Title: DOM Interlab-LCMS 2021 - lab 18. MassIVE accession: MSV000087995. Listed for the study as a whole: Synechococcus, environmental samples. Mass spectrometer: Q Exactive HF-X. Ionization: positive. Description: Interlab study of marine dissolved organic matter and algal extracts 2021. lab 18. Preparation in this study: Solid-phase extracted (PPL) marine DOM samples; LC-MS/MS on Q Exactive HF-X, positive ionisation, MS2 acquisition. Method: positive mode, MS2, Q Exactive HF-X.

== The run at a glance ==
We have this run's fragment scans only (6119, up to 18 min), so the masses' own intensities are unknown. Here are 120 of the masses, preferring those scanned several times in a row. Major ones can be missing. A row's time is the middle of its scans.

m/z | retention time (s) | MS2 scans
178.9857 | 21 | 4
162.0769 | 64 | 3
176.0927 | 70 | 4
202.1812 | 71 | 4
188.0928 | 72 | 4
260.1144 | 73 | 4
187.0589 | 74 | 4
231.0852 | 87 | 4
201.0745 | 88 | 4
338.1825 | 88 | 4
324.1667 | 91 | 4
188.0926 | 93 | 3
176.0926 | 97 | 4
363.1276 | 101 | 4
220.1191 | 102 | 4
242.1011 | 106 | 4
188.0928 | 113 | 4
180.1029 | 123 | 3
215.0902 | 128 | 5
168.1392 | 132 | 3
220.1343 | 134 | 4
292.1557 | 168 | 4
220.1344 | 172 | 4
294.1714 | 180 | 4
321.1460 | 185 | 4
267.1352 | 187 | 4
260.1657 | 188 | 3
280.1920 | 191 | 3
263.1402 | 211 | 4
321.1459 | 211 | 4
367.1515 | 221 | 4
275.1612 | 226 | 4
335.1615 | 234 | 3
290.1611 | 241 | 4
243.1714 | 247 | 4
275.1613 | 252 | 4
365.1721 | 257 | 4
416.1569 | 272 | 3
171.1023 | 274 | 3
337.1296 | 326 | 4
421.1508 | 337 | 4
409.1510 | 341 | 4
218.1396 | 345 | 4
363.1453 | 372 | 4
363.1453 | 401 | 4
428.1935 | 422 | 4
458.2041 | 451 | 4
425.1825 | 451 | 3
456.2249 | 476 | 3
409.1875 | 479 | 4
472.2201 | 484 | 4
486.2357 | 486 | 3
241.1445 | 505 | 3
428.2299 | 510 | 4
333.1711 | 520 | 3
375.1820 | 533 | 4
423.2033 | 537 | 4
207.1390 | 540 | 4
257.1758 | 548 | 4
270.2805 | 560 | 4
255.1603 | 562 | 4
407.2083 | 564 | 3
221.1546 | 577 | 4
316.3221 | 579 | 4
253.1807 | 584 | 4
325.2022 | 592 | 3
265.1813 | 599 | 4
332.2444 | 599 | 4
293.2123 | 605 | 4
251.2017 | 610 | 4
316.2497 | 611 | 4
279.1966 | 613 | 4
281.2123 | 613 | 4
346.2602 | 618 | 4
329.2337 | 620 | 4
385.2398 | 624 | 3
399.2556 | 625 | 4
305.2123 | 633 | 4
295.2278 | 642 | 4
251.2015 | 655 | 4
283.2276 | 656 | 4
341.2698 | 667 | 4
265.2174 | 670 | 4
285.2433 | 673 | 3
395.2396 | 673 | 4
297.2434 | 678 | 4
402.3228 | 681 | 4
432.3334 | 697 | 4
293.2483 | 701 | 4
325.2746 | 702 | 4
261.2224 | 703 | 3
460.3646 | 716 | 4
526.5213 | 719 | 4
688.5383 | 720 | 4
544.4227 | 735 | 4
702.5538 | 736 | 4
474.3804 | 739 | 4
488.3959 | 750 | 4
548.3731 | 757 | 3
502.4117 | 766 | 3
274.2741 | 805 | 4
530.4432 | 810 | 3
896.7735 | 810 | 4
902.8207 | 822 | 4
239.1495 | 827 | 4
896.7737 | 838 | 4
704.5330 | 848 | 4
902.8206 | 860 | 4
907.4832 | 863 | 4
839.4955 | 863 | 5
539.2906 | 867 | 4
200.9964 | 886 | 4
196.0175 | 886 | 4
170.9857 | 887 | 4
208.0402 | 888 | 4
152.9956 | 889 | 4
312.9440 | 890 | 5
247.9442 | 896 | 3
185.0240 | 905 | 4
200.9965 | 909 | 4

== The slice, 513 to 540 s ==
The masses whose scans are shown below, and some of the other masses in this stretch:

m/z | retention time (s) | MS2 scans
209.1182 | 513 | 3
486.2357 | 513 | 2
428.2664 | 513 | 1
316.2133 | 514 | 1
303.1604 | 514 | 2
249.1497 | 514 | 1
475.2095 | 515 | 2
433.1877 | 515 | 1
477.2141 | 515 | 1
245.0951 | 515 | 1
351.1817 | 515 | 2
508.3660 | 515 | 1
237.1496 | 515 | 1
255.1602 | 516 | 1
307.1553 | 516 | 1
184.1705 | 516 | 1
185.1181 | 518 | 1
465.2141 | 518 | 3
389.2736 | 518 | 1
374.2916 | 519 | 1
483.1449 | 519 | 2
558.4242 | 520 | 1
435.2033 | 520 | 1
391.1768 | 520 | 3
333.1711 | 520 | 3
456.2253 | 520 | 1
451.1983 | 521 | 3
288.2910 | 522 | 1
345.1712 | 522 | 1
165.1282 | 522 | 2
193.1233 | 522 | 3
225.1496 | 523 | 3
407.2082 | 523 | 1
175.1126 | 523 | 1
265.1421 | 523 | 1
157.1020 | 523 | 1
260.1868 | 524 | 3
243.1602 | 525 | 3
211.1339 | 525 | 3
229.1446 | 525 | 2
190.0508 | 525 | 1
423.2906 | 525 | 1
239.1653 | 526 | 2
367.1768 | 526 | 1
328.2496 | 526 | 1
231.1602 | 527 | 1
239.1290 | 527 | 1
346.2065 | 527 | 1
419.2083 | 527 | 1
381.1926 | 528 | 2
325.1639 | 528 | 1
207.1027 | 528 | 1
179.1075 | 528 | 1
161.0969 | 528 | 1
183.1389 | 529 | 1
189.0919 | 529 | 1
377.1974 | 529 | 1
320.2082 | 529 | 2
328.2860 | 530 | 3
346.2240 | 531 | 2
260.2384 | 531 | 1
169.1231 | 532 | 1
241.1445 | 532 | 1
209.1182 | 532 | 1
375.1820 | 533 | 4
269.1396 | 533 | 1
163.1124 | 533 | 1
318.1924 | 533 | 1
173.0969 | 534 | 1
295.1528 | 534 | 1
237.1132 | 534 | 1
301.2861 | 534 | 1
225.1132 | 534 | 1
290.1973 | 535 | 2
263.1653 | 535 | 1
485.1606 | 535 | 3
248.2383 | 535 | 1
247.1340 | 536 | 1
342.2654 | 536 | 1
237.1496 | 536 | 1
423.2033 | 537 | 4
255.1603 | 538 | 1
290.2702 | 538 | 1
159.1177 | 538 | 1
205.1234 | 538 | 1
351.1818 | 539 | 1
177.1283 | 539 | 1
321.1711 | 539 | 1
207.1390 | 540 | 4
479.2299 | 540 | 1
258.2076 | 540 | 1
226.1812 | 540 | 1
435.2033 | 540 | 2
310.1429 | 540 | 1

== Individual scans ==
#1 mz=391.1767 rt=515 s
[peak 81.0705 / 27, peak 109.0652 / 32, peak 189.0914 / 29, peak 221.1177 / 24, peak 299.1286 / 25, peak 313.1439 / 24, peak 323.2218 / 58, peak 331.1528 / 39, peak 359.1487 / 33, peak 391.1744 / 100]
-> C21H27O7+; most likely C21H26O7 as [M+H]+. No structure assigned. Confidence 0.85.
Annotated peaks: 391.1744: C21H27O7+ precursor | 359.1487: C20H23O6+ (loss of CH4O) | 313.1439: C19H21O4+ (loss of C2H6O3) | 299.1286: C18H19O4+ (loss of C3H8O3) | 221.1177: C13H17O3+ | 189.0914: C12H13O2+ | 109.0652: C7H9O+ | 81.0705: C6H9+
Possible structures for C21H26O7 [M+H]+ (probability): 46% Salvinorin B, COC(=O)C1CC(O)C(=O)C2C1(C)CCC1C(=O)OC(c3ccoc3)CC12C | 54% not listed

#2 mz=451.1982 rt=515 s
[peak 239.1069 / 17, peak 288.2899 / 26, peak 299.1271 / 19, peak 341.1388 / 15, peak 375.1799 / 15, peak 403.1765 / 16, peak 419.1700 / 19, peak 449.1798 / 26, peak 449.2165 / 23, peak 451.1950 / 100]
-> Tentative composition C23H31O9+. Confidence 0.70.
Annotated peaks: 451.1950: C23H31O9+ precursor | 419.1700: C22H27O8+ (loss of CH4O) | 403.1765: C22H27O7+ (loss of CH4O2) | 375.1799: C21H27O6+ (loss of C2H4O3) | 341.1388: C20H21O5+ | 299.1271: C18H19O4+ | 239.1069: C16H15O2+

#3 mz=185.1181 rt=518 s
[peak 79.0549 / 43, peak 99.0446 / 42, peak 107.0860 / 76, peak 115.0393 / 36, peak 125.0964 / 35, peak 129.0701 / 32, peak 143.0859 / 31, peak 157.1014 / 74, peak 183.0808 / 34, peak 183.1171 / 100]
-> C10H17O3+; most likely C10H16O3 as [M+H]+. No structure assigned. Confidence 0.80.
Annotated peaks: 125.0964: C8H13O+ (loss of C2H4O2) | 115.0393: C5H7O3+ (loss of C5H10) | 107.0860: C8H11+ (loss of C2H6O3) | 99.0446: C5H7O2+ (loss of C5H10O) | 79.0549: C6H7+

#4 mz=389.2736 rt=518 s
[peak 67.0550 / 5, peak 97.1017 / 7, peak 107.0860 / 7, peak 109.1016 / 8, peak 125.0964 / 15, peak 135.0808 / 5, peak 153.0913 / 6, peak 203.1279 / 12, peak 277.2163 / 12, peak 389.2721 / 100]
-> Fragments with one fitting formula: 109.1016 C8H13+, 107.0860 C8H11+, 97.1017 C7H13+, 67.0550 C5H7+. Tentative formulas, best first: C21H41O4S+, score 0.36. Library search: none.

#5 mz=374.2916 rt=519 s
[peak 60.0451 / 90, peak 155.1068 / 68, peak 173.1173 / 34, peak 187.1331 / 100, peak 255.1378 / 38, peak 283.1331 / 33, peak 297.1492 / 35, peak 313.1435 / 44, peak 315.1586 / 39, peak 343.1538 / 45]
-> Tentative composition C20H40NO5+. Much of the strong signal is not assigned to this ion.

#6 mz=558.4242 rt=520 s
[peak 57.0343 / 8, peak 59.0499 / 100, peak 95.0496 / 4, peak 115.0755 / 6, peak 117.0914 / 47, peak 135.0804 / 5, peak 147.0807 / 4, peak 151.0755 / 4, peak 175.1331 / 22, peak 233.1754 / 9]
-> [M+NH4]+ of C27H56O10, probably PPG (9), CC(O)COC(C)COC(C)COC(C)COC(C)COC(C)COC(C)COC(C)COC(C)CO. Confidence 0.88.
Annotated peaks: 233.1754: C12H25O4+ | 175.1331: C9H19O3+ | 151.0755: C9H11O2+ | 147.0807: C10H11O+ | 135.0804: C9H11O+ | 117.0914: C6H13O2+ | 115.0755: C6H11O2+ | 95.0496: C6H7O+ | 59.0499: C3H7O+ | 57.0343: C3H5O+
Possible structures for C27H56O10 [M+NH4]+ (probability): 88% PPG (9), CC(O)COC(C)COC(C)COC(C)COC(C)COC(C)COC(C)COC(C)COC(C)CO | 12% not listed

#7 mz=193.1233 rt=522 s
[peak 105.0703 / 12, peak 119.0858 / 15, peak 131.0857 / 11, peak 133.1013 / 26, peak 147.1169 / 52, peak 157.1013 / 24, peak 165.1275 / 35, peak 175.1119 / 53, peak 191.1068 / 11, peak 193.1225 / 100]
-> The ion is C12H17O2+. Confidence 1.00.
Annotated peaks: 193.1225: C12H17O2+ precursor | 175.1119: C12H15O+ (loss of H2O) | 165.1275: C11H17O+ (loss of CO) | 157.1013: C12H13+ (loss of 2 H2O) | 147.1169: C11H15+ (loss of CH2O2) | 133.1013: C10H13+ (loss of C2H4O2) | 131.0857: C10H11+ (loss of C2H6O2) | 119.0858: C9H11+ (loss of C3H6O2) | 105.0703: C8H9+ (loss of C4H8O2)

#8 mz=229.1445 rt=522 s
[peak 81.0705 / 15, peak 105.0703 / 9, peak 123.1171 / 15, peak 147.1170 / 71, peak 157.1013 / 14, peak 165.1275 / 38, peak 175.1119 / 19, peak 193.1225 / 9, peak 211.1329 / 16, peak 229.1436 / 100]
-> C12H20O4, [M+H]+: FA 12:2;O2 or an isomer (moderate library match).
Annotated peaks: 229.1436: C12H21O4+ precursor | 193.1225: C12H17O2+ (loss of 2 H2O) | 175.1119: C12H15O+ (loss of 3 H2O) | 165.1275: C11H17O+ (loss of CH2O2 + H2O) | 157.1013: C12H13+ | 147.1170: C11H15+ | 123.1171: C9H15+ | 105.0703: C8H9+ | 81.0705: C6H9+

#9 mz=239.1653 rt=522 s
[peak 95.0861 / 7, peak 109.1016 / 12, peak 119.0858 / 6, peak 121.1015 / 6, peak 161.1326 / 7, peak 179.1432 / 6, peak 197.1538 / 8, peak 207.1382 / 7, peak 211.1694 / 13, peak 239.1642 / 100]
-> The ion is C14H23O3+. Confidence 1.00.
Annotated peaks: 239.1642: C14H23O3+ precursor | 211.1694: C13H23O2+ (loss of CO) | 207.1382: C13H19O2+ (loss of CH4O) | 197.1538: C12H21O2+ (loss of C2H2O) | 179.1432: C12H19O+ (loss of C2H4O2) | 161.1326: C12H17+ (loss of C2H6O3) | 121.1015: C9H13+ | 119.0858: C9H11+ | 109.1016: C8H13+ | 95.0861: C7H11+

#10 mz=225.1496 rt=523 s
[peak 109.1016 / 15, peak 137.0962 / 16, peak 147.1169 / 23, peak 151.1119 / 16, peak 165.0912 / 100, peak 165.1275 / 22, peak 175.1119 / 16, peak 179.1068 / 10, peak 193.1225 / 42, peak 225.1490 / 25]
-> The ion is C13H21O3+. Confidence 1.00.
Annotated peaks: 225.1490: C13H21O3+ precursor | 193.1225: C12H17O2+ (loss of CH4O) | 179.1068: C11H15O2+ (loss of C2H6O) | 175.1119: C12H15O+ | 165.1275: C11H17O+ (loss of C2H4O2) | 165.0912: C10H13O2+ (loss of C3H8O) | 151.1119: C10H15O+ (loss of C3H6O2) | 147.1169: C11H15+ (loss of C2H6O3) | 137.0962: C9H13O+ (loss of C4H8O2) | 109.1016: C8H13+

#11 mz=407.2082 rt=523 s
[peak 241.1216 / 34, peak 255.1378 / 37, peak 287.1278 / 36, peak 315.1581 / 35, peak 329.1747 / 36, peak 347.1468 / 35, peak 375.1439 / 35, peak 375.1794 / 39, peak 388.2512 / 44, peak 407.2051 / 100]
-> Tentative composition C22H31O7+. Confidence 0.86.
Annotated peaks: 407.2051: C22H31O7+ precursor | 375.1794: C21H27O6+ (loss of CH4O) | 329.1747: C20H25O4+ (loss of C2H6O3) | 315.1581: C19H23O4+ (loss of C3H8O3) | 287.1278: C17H19O4+ | 255.1378: C17H19O2+ | 241.1216: C16H17O2+

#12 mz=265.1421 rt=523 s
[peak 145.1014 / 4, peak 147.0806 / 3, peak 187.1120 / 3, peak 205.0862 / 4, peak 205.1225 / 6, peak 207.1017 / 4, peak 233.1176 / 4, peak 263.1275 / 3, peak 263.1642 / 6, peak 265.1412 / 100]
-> Tentative composition C13H22NaO4+. Confidence 0.56.
Annotated peaks: 265.1412: C13H22NaO4+ precursor | 205.1225: C13H17O2+ | 187.1120: C13H15O+ | 147.0806: C10H11O+ | 145.1014: C11H13+

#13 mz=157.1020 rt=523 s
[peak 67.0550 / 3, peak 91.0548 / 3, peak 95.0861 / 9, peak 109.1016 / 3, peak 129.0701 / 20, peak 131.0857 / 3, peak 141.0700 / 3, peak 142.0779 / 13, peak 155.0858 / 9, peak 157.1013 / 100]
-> The ion is C12H13+. Possibly formed in the source. Confidence 0.99.
Annotated peaks: 157.1013: C12H13+ precursor | 142.0779: C11H10+• | 141.0700: C11H9+ (loss of CH4) | 131.0857: C10H11+ (loss of C2H2) | 129.0701: C10H9+ (loss of C2H4) | 91.0548: C7H7+ (loss of C5H6) | 67.0550: C5H7+ (loss of C7H6)

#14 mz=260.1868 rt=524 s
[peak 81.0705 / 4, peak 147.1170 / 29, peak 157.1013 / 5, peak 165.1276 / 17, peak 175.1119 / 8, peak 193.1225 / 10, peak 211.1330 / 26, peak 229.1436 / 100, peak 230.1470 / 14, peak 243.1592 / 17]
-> The ion is C13H26NO4+. Confidence 1.00.
Annotated peaks: 243.1592: C13H23O4+ (loss of NH3) | 229.1436: C12H21O4+ (loss of CH5N) | 211.1330: C12H19O3+ | 193.1225: C12H17O2+ | 175.1119: C12H15O+ | 165.1276: C11H17O+ | 157.1013: C12H13+ | 147.1170: C11H15+ | 81.0705: C6H9+

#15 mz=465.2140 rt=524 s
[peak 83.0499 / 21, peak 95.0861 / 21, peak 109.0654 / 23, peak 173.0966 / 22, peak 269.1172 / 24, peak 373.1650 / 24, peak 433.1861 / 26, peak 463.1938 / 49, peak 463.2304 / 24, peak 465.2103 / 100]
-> Tentative composition C24H33O9+. Confidence 0.54.
Annotated peaks: 465.2103: C24H33O9+ precursor | 433.1861: C23H29O8+ (loss of CH4O) | 373.1650: C21H25O6+ (loss of C3H8O3) | 269.1172: C17H17O3+ | 173.0966: C12H13O+ | 109.0654: C7H9O+ | 95.0861: C7H11+ | 83.0499: C5H7O+

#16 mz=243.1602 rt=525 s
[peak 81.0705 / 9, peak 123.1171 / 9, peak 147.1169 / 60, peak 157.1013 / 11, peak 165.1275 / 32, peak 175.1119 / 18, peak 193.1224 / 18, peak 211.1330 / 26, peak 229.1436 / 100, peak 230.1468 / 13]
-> The ion is C13H23O4+. Confidence 1.00.
Annotated peaks: 229.1436: C12H21O4+ (loss of CH2) | 211.1330: C12H19O3+ (loss of CH4O) | 193.1224: C12H17O2+ | 175.1119: C12H15O+ | 165.1275: C11H17O+ (loss of C2H6O3) | 157.1013: C12H13+ | 147.1169: C11H15+ | 123.1171: C9H15+ | 81.0705: C6H9+

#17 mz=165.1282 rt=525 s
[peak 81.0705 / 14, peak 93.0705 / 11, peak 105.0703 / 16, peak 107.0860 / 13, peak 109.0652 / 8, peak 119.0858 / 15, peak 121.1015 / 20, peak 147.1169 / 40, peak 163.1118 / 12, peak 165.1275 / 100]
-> The ion is C11H17O+. Confidence 1.00.
Annotated peaks: 165.1275: C11H17O+ precursor | 147.1169: C11H15+ (loss of H2O) | 121.1015: C9H13+ (loss of C2H4O) | 119.0858: C9H11+ (loss of C2H6O) | 109.0652: C7H9O+ (loss of C4H8) | 107.0860: C8H11+ (loss of C3H6O) | 105.0703: C8H9+ (loss of C3H8O) | 93.0705: C7H9+ (loss of C4H8O) | 81.0705: C6H9+ (loss of C5H8O)

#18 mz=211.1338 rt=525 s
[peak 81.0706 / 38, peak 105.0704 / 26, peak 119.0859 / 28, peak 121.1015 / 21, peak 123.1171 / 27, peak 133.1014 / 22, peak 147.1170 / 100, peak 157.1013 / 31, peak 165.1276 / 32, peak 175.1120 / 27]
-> The ion is C12H19O3+. Confidence 1.00.
Annotated peaks: 175.1120: C12H15O+ (loss of 2 H2O) | 165.1276: C11H17O+ (loss of CH2O2) | 157.1013: C12H13+ (loss of 3 H2O) | 147.1170: C11H15+ (loss of CH2O2 + H2O) | 133.1014: C10H13+ (loss of C2H6O3) | 123.1171: C9H15+ (loss of C3H4O3) | 121.1015: C9H13+ (loss of C3H6O3) | 119.0859: C9H11+ (loss of C3H8O3) | 105.0704: C8H9+ | 81.0706: C6H9+

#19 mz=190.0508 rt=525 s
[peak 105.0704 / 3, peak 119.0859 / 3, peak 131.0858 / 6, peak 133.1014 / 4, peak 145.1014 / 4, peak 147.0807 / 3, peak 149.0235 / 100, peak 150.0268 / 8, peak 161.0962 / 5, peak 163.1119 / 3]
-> Tentative composition C10H8NO3+. This spectrum alone may not be enough to confirm it. Confidence 0.83.
Annotated peaks: 149.0235: C8H5O3+ (loss of C2H3N)

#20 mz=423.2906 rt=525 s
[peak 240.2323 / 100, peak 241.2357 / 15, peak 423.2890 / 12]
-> [M+H]+ of C20H42N2O5S; probably CCCCCCCCCCCC(=O)NCCC[N+](C)(C)CC(O)CS(=O)(=O)[O-] or a near isomer. Confidence 0.77.
Annotated peaks: 423.2890: C20H43N2O5S+ precursor | 240.2323: C15H30NO+

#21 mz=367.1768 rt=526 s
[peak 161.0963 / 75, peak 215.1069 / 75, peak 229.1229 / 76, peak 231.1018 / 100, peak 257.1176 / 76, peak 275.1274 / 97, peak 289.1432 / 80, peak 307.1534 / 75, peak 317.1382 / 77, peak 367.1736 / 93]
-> C19H27O7+; most likely C19H26O7 as [M+H]+. No structure assigned. Confidence 0.91.
Annotated peaks: 367.1736: C19H27O7+ precursor | 317.1382: C18H21O5+ | 307.1534: C17H23O5+ (loss of C2H4O2) | 289.1432: C17H21O4+ (loss of C2H6O3) | 275.1274: C16H19O4+ (loss of C3H8O3) | 257.1176: C16H17O3+ | 231.1018: C14H15O3+ | 229.1229: C15H17O2+ | 215.1069: C14H15O2+ | 161.0963: C11H13O+

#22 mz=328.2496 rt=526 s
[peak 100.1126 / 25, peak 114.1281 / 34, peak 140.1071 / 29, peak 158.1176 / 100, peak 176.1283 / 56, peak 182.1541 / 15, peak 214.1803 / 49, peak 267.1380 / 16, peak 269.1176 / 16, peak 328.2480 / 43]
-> [M+H]+ of C18H33NO4; probably CC(C)CC1NC(=O)CCCCCCCC(C)OC(=O)CC1O or a near isomer. Confidence 0.76.
Annotated peaks: 328.2480: C18H34NO4+ precursor | 214.1803: C12H24NO2+ | 182.1541: C11H20NO+ | 176.1283: C8H18NO3+ | 158.1176: C8H16NO2+ | 140.1071: C8H14NO+ | 114.1281: C7H16N+ | 100.1126: C6H14N+

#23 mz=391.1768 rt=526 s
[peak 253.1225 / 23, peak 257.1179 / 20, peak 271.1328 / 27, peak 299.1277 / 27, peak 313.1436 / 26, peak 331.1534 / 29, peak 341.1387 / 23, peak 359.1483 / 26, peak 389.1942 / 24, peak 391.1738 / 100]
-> C21H27O7+; most likely C21H26O7 as [M+H]+. No structure assigned. Confidence 0.99.
Annotated peaks: 391.1738: C21H27O7+ precursor | 359.1483: C20H23O6+ (loss of CH4O) | 341.1387: C20H21O5+ | 331.1534: C19H23O5+ (loss of C2H4O2) | 313.1436: C19H21O4+ (loss of C2H6O3) | 299.1277: C18H19O4+ (loss of C3H8O3) | 271.1328: C17H19O3+ | 257.1179: C16H17O3+ | 253.1225: C17H17O2+
Possible structures for C21H26O7 [M+H]+ (probability): 16% Salvinorin B, COC(=O)C1CC(O)C(=O)C2C1(C)CCC1C(=O)OC(c3ccoc3)CC12C | 12% C=C1CC23CC1(O)CCC2C12C=COC(O1)C(C)(C(=O)OC)C2C3C(=O)OC | 12% C=C1CC23CC1(O)CCC2C12CCCC(C(=O)OC)(C(=O)O1)C2C3C(=O)OC | 3% COC(=O)C(C)C1OC(=O)C=C2C1CC1COC(=O)C3(C)C4OC4CC2(C)C13 (in silico) | 3% C=C(C)C1CCC23OC2C(CC(C)(O)C=C2C=C(C=O)C(OC)(C1)O2)OC3=O (in silico) | 54% not listed

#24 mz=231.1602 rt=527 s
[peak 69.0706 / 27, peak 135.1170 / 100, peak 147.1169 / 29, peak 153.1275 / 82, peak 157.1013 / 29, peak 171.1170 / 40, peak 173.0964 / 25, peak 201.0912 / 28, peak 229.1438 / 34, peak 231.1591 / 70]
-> C12H23O4+; most likely C12H22O4 as [M+H]+. No structure assigned. Confidence 0.96.
Annotated peaks: 231.1591: C12H23O4+ precursor | 153.1275: C10H17O+ (loss of C2H6O3) | 147.1169: C11H15+ | 135.1170: C10H15+ | 69.0706: C5H9+

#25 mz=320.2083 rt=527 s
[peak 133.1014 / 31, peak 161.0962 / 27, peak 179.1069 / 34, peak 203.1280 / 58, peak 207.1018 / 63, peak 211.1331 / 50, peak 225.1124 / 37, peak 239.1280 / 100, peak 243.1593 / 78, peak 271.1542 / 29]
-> C15H30NO6+; most likely C15H26O6 as [M+NH4]+. No structure assigned. Confidence 0.95.
Annotated peaks: 271.1542: C14H23O5+ | 243.1593: C13H23O4+ (loss of C2H7NO2) | 239.1280: C13H19O4+ | 225.1124: C12H17O4+ | 211.1331: C12H19O3+ | 207.1018: C12H15O3+ | 203.1280: C10H19O4+ | 161.0962: C11H13O+ | 133.1014: C10H13+

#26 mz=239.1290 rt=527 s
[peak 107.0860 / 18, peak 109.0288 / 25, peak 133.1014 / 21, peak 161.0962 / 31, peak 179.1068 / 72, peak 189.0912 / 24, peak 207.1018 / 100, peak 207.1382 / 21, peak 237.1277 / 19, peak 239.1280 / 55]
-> The ion is C13H19O4+. Confidence 1.00.
Annotated peaks: 239.1280: C13H19O4+ precursor | 207.1018: C12H15O3+ (loss of CH4O) | 189.0912: C12H13O2+ | 179.1068: C11H15O2+ (loss of C2H4O2) | 161.0962: C11H13O+ (loss of C2H6O3) | 133.1014: C10H13+ | 109.0288: C6H5O2+ | 107.0860: C8H11+

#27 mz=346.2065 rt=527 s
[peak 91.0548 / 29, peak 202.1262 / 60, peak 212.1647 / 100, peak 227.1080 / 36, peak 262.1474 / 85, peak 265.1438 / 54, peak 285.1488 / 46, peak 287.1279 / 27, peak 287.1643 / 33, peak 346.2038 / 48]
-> Fragments with one fitting formula: 91.0548 C7H7+. Formula: undetermined. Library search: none.

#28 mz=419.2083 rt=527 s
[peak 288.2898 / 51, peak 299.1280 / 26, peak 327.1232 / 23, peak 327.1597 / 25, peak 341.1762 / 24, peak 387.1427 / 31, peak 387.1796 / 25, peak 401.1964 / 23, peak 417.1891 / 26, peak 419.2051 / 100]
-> Tentative composition C23H31O7+. Confidence 0.81.
Annotated peaks: 419.2051: C23H31O7+ precursor | 401.1964: C23H29O6+ (loss of H2O) | 387.1796: C22H27O6+ (loss of CH4O) | 341.1762: C21H25O4+ (loss of C2H6O3) | 327.1597: C20H23O4+ (loss of C3H8O3) | 299.1280: C18H19O4+
Possible structures for C23H30O7 [M+H]+ (probability): 4% caesalpinin F, COC(=O)C1c2ccoc2CC2C1CC(OC(C)=O)C1(O)C(C)(C)CCC(=O)C21C | 4% Picrasin B acetate, COC1=C(C)C2CC(=O)OC3CC4C(C)CC(OC(C)=O)C(=O)C4(C)C(C1=O)C32C | 3% COC(=O)C1(C)CCC(=O)C2(C)c3c(O)cc(C(C)C)cc3C(O)C(OC(C)=O)C12 | 89% not listed

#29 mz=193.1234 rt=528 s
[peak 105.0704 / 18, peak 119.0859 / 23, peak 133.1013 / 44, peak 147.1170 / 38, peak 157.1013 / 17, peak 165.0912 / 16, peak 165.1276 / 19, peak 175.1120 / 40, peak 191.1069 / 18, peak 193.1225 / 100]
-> Comes out with scan 8, and together they fit one molecule, C12H20O4, as [M+H]+ there and [M+H-2H2O]+ here. So this ion is probably C12H17O2+.
Annotated peaks: 193.1225: C12H17O2+ precursor | 175.1120: C12H15O+ (loss of H2O) | 165.1276: C11H17O+ (loss of CO) | 165.0912: C10H13O2+ (loss of C2H4) | 157.1013: C12H13+ (loss of 2 H2O) | 147.1170: C11H15+ (loss of CH2O2) | 133.1013: C10H13+ (loss of C2H4O2) | 119.0859: C9H11+ (loss of C3H6O2) | 105.0704: C8H9+ (loss of C4H8O2)

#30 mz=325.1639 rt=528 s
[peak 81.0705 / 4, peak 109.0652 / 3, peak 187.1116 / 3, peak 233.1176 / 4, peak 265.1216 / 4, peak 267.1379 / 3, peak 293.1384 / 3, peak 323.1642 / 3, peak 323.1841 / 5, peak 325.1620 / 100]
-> Appears at about the same time as scan 25, and together they fit one molecule, C15H26O6, as [M+NH4]+ there and [M+Na]+ here. That would make the ion C15H26NaO6+.
Annotated peaks: 325.1620: C15H26NaO6+ precursor | 293.1384: C14H22NaO5+ (loss of CH4O) | 233.1176: C14H17O3+ | 187.1116: C13H15O+ | 109.0652: C7H9O+ | 81.0705: C6H9+

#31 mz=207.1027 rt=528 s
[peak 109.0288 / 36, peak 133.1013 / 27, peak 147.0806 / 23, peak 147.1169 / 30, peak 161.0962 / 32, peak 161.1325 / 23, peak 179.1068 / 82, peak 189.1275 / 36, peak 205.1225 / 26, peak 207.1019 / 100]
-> The ion is C12H15O3+. Confidence 1.00.
Annotated peaks: 207.1019: C12H15O3+ precursor | 179.1068: C11H15O2+ (loss of CO) | 161.0962: C11H13O+ (loss of CH2O2) | 147.0806: C10H11O+ (loss of C2H4O2) | 133.1013: C10H13+ (loss of C2H2O3) | 109.0288: C6H5O2+ (loss of C6H10O)

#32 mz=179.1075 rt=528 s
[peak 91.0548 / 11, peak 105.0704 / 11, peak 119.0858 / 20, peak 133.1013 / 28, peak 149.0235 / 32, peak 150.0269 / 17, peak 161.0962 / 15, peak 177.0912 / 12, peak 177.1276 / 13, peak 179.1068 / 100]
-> C11H15O2+; most likely C11H14O2 as [M+H]+. No structure assigned. Confidence 0.86.
Annotated peaks: 179.1068: C11H15O2+ precursor | 161.0962: C11H13O+ (loss of H2O) | 133.1013: C10H13+ (loss of CH2O2) | 119.0858: C9H11+ (loss of C2H4O2) | 105.0704: C8H9+ (loss of C3H6O2) | 91.0548: C7H7+ (loss of C4H8O2)

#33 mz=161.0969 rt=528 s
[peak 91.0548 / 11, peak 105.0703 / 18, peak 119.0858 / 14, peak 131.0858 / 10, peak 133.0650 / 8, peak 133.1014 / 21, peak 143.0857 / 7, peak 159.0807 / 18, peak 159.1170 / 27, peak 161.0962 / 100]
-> The ion is C11H13O+. Confidence 1.00.
Annotated peaks: 161.0962: C11H13O+ precursor | 143.0857: C11H11+ (loss of H2O) | 133.1014: C10H13+ (loss of CO) | 133.0650: C9H9O+ (loss of C2H4) | 131.0858: C10H11+ (loss of CH2O) | 119.0858: C9H11+ (loss of C2H2O) | 105.0703: C8H9+ (loss of C3H4O) | 91.0548: C7H7+ (loss of C4H6O)

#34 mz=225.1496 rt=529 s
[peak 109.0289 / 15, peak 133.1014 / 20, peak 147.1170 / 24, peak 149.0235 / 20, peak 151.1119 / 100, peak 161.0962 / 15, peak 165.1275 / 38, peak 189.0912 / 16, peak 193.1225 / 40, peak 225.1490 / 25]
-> The ion is C13H21O3+. Confidence 1.00.
Annotated peaks: 225.1490: C13H21O3+ precursor | 193.1225: C12H17O2+ (loss of CH4O) | 165.1275: C11H17O+ (loss of C2H4O2) | 161.0962: C11H13O+ | 151.1119: C10H15O+ (loss of C3H6O2) | 147.1170: C11H15+ (loss of C2H6O3) | 133.1014: C10H13+ (loss of C3H8O3) | 109.0289: C6H5O2+

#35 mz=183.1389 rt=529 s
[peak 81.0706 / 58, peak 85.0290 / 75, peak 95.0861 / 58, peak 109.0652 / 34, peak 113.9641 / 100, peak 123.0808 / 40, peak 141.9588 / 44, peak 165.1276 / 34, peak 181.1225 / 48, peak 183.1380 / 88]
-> C11H19O2+; most likely C11H18O2 as [M+H]+. No structure assigned. Confidence 0.70.
Annotated peaks: 183.1380: C11H19O2+ precursor | 165.1276: C11H17O+ (loss of H2O) | 123.0808: C8H11O+ (loss of C3H8O) | 109.0652: C7H9O+ (loss of C4H10O) | 95.0861: C7H11+ (loss of C4H8O2) | 85.0290: C4H5O2+ (loss of C7H14) | 81.0706: C6H9+

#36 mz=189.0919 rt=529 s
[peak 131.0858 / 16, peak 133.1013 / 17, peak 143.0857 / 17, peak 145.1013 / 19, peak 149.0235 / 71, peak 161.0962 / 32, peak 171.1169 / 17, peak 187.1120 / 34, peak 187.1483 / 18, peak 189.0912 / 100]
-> The ion is C12H13O2+. Confidence 1.00.
Annotated peaks: 189.0912: C12H13O2+ precursor | 161.0962: C11H13O+ (loss of CO) | 145.1013: C11H13+ (loss of CO2) | 143.0857: C11H11+ (loss of CH2O2) | 133.1013: C10H13+ (loss of C2O2) | 131.0858: C10H11+ (loss of C2H2O2)

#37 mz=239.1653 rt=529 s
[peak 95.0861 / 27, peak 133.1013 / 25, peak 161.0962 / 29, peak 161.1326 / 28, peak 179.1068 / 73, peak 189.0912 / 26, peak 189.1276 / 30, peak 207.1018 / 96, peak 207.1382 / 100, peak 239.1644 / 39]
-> The ion is C14H23O3+. Confidence 0.99.
Annotated peaks: 239.1644: C14H23O3+ precursor | 207.1382: C13H19O2+ (loss of CH4O) | 189.1276: C13H17O+ | 179.1068: C11H15O2+ (loss of C3H8O) | 161.1326: C12H17+ (loss of C2H6O3) | 161.0962: C11H13O+ | 133.1013: C10H13+ | 95.0861: C7H11+

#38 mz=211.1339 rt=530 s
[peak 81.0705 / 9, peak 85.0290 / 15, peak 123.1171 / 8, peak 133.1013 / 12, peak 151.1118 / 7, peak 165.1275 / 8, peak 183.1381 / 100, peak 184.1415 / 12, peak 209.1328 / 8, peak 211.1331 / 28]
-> The ion is C12H19O3+. Confidence 1.00.
Annotated peaks: 211.1331: C12H19O3+ precursor | 183.1381: C11H19O2+ (loss of CO) | 165.1275: C11H17O+ (loss of CH2O2) | 151.1118: C10H15O+ (loss of C2H4O2) | 133.1013: C10H13+ (loss of C2H6O3) | 123.1171: C9H15+ (loss of C3H4O3) | 85.0290: C4H5O2+ | 81.0705: C6H9+

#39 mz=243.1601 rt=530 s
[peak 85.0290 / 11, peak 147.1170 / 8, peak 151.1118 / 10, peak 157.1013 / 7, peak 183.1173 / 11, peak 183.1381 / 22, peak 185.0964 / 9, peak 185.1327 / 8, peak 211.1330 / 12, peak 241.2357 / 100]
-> Tentative composition C13H23O4+.

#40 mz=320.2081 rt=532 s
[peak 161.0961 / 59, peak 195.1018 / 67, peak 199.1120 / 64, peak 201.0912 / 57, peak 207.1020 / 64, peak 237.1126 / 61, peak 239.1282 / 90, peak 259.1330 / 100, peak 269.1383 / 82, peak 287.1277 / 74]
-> The ion is C15H30NO6+. This scan alone may not settle the call.

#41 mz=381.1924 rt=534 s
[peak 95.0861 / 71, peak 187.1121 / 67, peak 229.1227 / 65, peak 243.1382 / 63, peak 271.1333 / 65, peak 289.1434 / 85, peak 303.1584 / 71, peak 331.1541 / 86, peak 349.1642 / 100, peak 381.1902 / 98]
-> C20H29O7+; most likely C20H28O7 as [M+H]+. No structure assigned. Confidence 0.91.
Annotated peaks: 381.1902: C20H29O7+ precursor | 349.1642: C19H25O6+ (loss of CH4O) | 331.1541: C19H23O5+ | 303.1584: C18H23O4+ (loss of C2H6O3) | 289.1434: C17H21O4+ (loss of C3H8O3) | 271.1333: C17H19O3+ | 243.1382: C16H19O2+ | 229.1227: C15H17O2+ | 187.1121: C13H15O+ | 95.0861: C7H11+

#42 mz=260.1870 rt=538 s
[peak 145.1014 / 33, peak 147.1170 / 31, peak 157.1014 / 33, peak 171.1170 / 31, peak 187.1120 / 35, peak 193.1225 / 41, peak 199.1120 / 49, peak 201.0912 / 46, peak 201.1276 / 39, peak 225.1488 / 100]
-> C13H26NO4+; most likely C13H22O4 as [M+NH4]+. No structure assigned. Confidence 0.99.
Annotated peaks: 225.1488: C13H21O3+ (loss of H2O + NH3) | 193.1225: C12H17O2+ | 171.1170: C13H15+ | 157.1014: C12H13+ | 147.1170: C11H15+ | 145.1014: C11H13+

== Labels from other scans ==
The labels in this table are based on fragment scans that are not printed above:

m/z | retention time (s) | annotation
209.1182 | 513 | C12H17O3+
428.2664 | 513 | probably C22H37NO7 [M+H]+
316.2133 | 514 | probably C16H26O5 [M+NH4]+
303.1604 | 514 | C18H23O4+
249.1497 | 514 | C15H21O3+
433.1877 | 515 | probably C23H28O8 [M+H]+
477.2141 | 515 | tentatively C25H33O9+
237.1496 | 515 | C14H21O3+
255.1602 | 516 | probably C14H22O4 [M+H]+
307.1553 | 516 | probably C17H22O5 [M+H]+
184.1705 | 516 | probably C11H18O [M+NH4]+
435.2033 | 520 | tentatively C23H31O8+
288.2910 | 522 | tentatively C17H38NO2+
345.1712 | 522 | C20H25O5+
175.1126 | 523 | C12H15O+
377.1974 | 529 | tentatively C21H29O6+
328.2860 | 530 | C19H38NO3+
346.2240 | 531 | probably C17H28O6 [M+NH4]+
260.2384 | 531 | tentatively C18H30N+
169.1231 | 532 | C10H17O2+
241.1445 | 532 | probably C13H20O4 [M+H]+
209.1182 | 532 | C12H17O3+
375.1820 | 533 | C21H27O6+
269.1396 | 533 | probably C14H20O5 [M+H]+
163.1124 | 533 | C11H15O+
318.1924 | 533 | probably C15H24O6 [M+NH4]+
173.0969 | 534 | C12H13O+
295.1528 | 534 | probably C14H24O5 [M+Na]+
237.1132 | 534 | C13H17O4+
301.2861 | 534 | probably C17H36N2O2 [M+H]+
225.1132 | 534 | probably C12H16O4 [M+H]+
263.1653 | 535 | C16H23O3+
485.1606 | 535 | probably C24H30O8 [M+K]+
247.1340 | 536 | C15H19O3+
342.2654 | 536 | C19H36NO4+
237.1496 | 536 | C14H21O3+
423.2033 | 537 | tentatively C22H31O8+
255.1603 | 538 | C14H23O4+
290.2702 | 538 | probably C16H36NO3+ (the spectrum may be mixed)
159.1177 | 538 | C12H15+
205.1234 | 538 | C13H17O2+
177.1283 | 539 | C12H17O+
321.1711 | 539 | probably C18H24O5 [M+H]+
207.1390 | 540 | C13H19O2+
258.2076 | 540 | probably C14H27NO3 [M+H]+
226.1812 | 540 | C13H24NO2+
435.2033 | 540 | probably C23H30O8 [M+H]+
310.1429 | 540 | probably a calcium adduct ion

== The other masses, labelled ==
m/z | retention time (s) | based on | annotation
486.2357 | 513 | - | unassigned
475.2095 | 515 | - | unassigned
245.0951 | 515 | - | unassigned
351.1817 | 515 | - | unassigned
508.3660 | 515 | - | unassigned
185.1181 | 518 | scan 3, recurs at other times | probably C10H16O3 [M+H]+ (perhaps background, or a peak's tail)
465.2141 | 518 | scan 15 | tentatively C24H33O9+
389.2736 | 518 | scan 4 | unassigned
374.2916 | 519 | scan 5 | tentatively C20H40NO5+ (the spectrum may be mixed)
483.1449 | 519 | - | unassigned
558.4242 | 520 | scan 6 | likely PPG (9), C27H56O10 [M+NH4]+, usually a lab contaminant
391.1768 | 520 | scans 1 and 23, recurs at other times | probably C21H26O7 [M+H]+ (perhaps background, or a peak's tail)
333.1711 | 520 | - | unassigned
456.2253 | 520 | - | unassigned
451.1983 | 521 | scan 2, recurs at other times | tentatively C23H31O9+ (perhaps background, or a peak's tail)
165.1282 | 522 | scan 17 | C11H17O+
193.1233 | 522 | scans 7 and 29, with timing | probably [M+H-2H2O]+ of the molecule that gives 229.1446 (tentatively FA 12:2;O2 or an isomer)
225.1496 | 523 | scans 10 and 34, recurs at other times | C13H21O3+ (perhaps background, or a peak's tail)
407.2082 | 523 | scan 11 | tentatively C22H31O7+
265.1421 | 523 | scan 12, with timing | probably [M+Na]+ of the molecule that gives 260.1868 (C13H22O4)
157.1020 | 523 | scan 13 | C12H13+
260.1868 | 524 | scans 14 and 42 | probably C13H22O4 [M+NH4]+
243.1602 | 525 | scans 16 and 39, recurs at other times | C13H23O4+ (perhaps background, or a peak's tail)
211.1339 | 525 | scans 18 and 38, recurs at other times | C12H19O3+ (perhaps background, or a peak's tail)
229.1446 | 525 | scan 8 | tentatively FA 12:2;O2 or an isomer, C12H20O4 [M+H]+
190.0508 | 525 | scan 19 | tentatively C10H8NO3+
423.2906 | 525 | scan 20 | likely CCCCCCCCCCCC(=O)NCCC[N+](C)(C)CC(O)CS(=O)(=O)[O-] or an isomer, C20H42N2O5S [M+H]+, usually a lab contaminant
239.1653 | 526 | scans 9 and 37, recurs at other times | C14H23O3+ (perhaps background, or a peak's tail)
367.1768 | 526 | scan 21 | probably C19H26O7 [M+H]+
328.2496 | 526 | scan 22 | likely CC(C)CC1NC(=O)CCCCCCCC(C)OC(=O)CC1O or an isomer, C18H33NO4 [M+H]+
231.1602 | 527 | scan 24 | probably C12H22O4 [M+H]+
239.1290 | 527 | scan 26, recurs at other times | C13H19O4+ (perhaps background, or a peak's tail)
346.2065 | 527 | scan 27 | unassigned
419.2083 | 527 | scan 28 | tentatively C23H31O7+
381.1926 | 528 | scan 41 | probably C20H28O7 [M+H]+
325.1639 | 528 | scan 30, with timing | probably [M+Na]+ of the molecule that gives 320.2082 (C15H26O6)
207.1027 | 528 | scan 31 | C12H15O3+
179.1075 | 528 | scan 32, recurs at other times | probably C11H14O2 [M+H]+ (perhaps background, or a peak's tail)
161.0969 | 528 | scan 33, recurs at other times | C11H13O+ (perhaps background, or a peak's tail)
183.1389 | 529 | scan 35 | probably C11H18O2 [M+H]+
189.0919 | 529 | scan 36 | C12H13O2+
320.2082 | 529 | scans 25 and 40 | probably C15H26O6 [M+NH4]+
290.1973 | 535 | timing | probably [M+NH4]+ of the molecule that gives 295.1528 (C14H24O5)
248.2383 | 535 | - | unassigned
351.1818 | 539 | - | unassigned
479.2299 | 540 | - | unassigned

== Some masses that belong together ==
- At 524 s, 2 masses probably come from one molecule, C13H22O4: 260.1868 [M+NH4]+ and 265.1421 [M+Na]+.
- At 525 s, 2 masses probably come from one molecule, tentatively FA 12:2;O2 or an isomer (C12H20O4): 229.1446 [M+H]+ and 193.1233 [M+H-2H2O]+.
- At 529 s, 2 masses probably come from one molecule, C15H26O6: 320.2082 [M+NH4]+ and 325.1639 [M+Na]+.
- At 534 s, 2 masses probably come from one molecule, C14H24O5: 295.1528 [M+Na]+ and 290.1973 [M+NH4]+.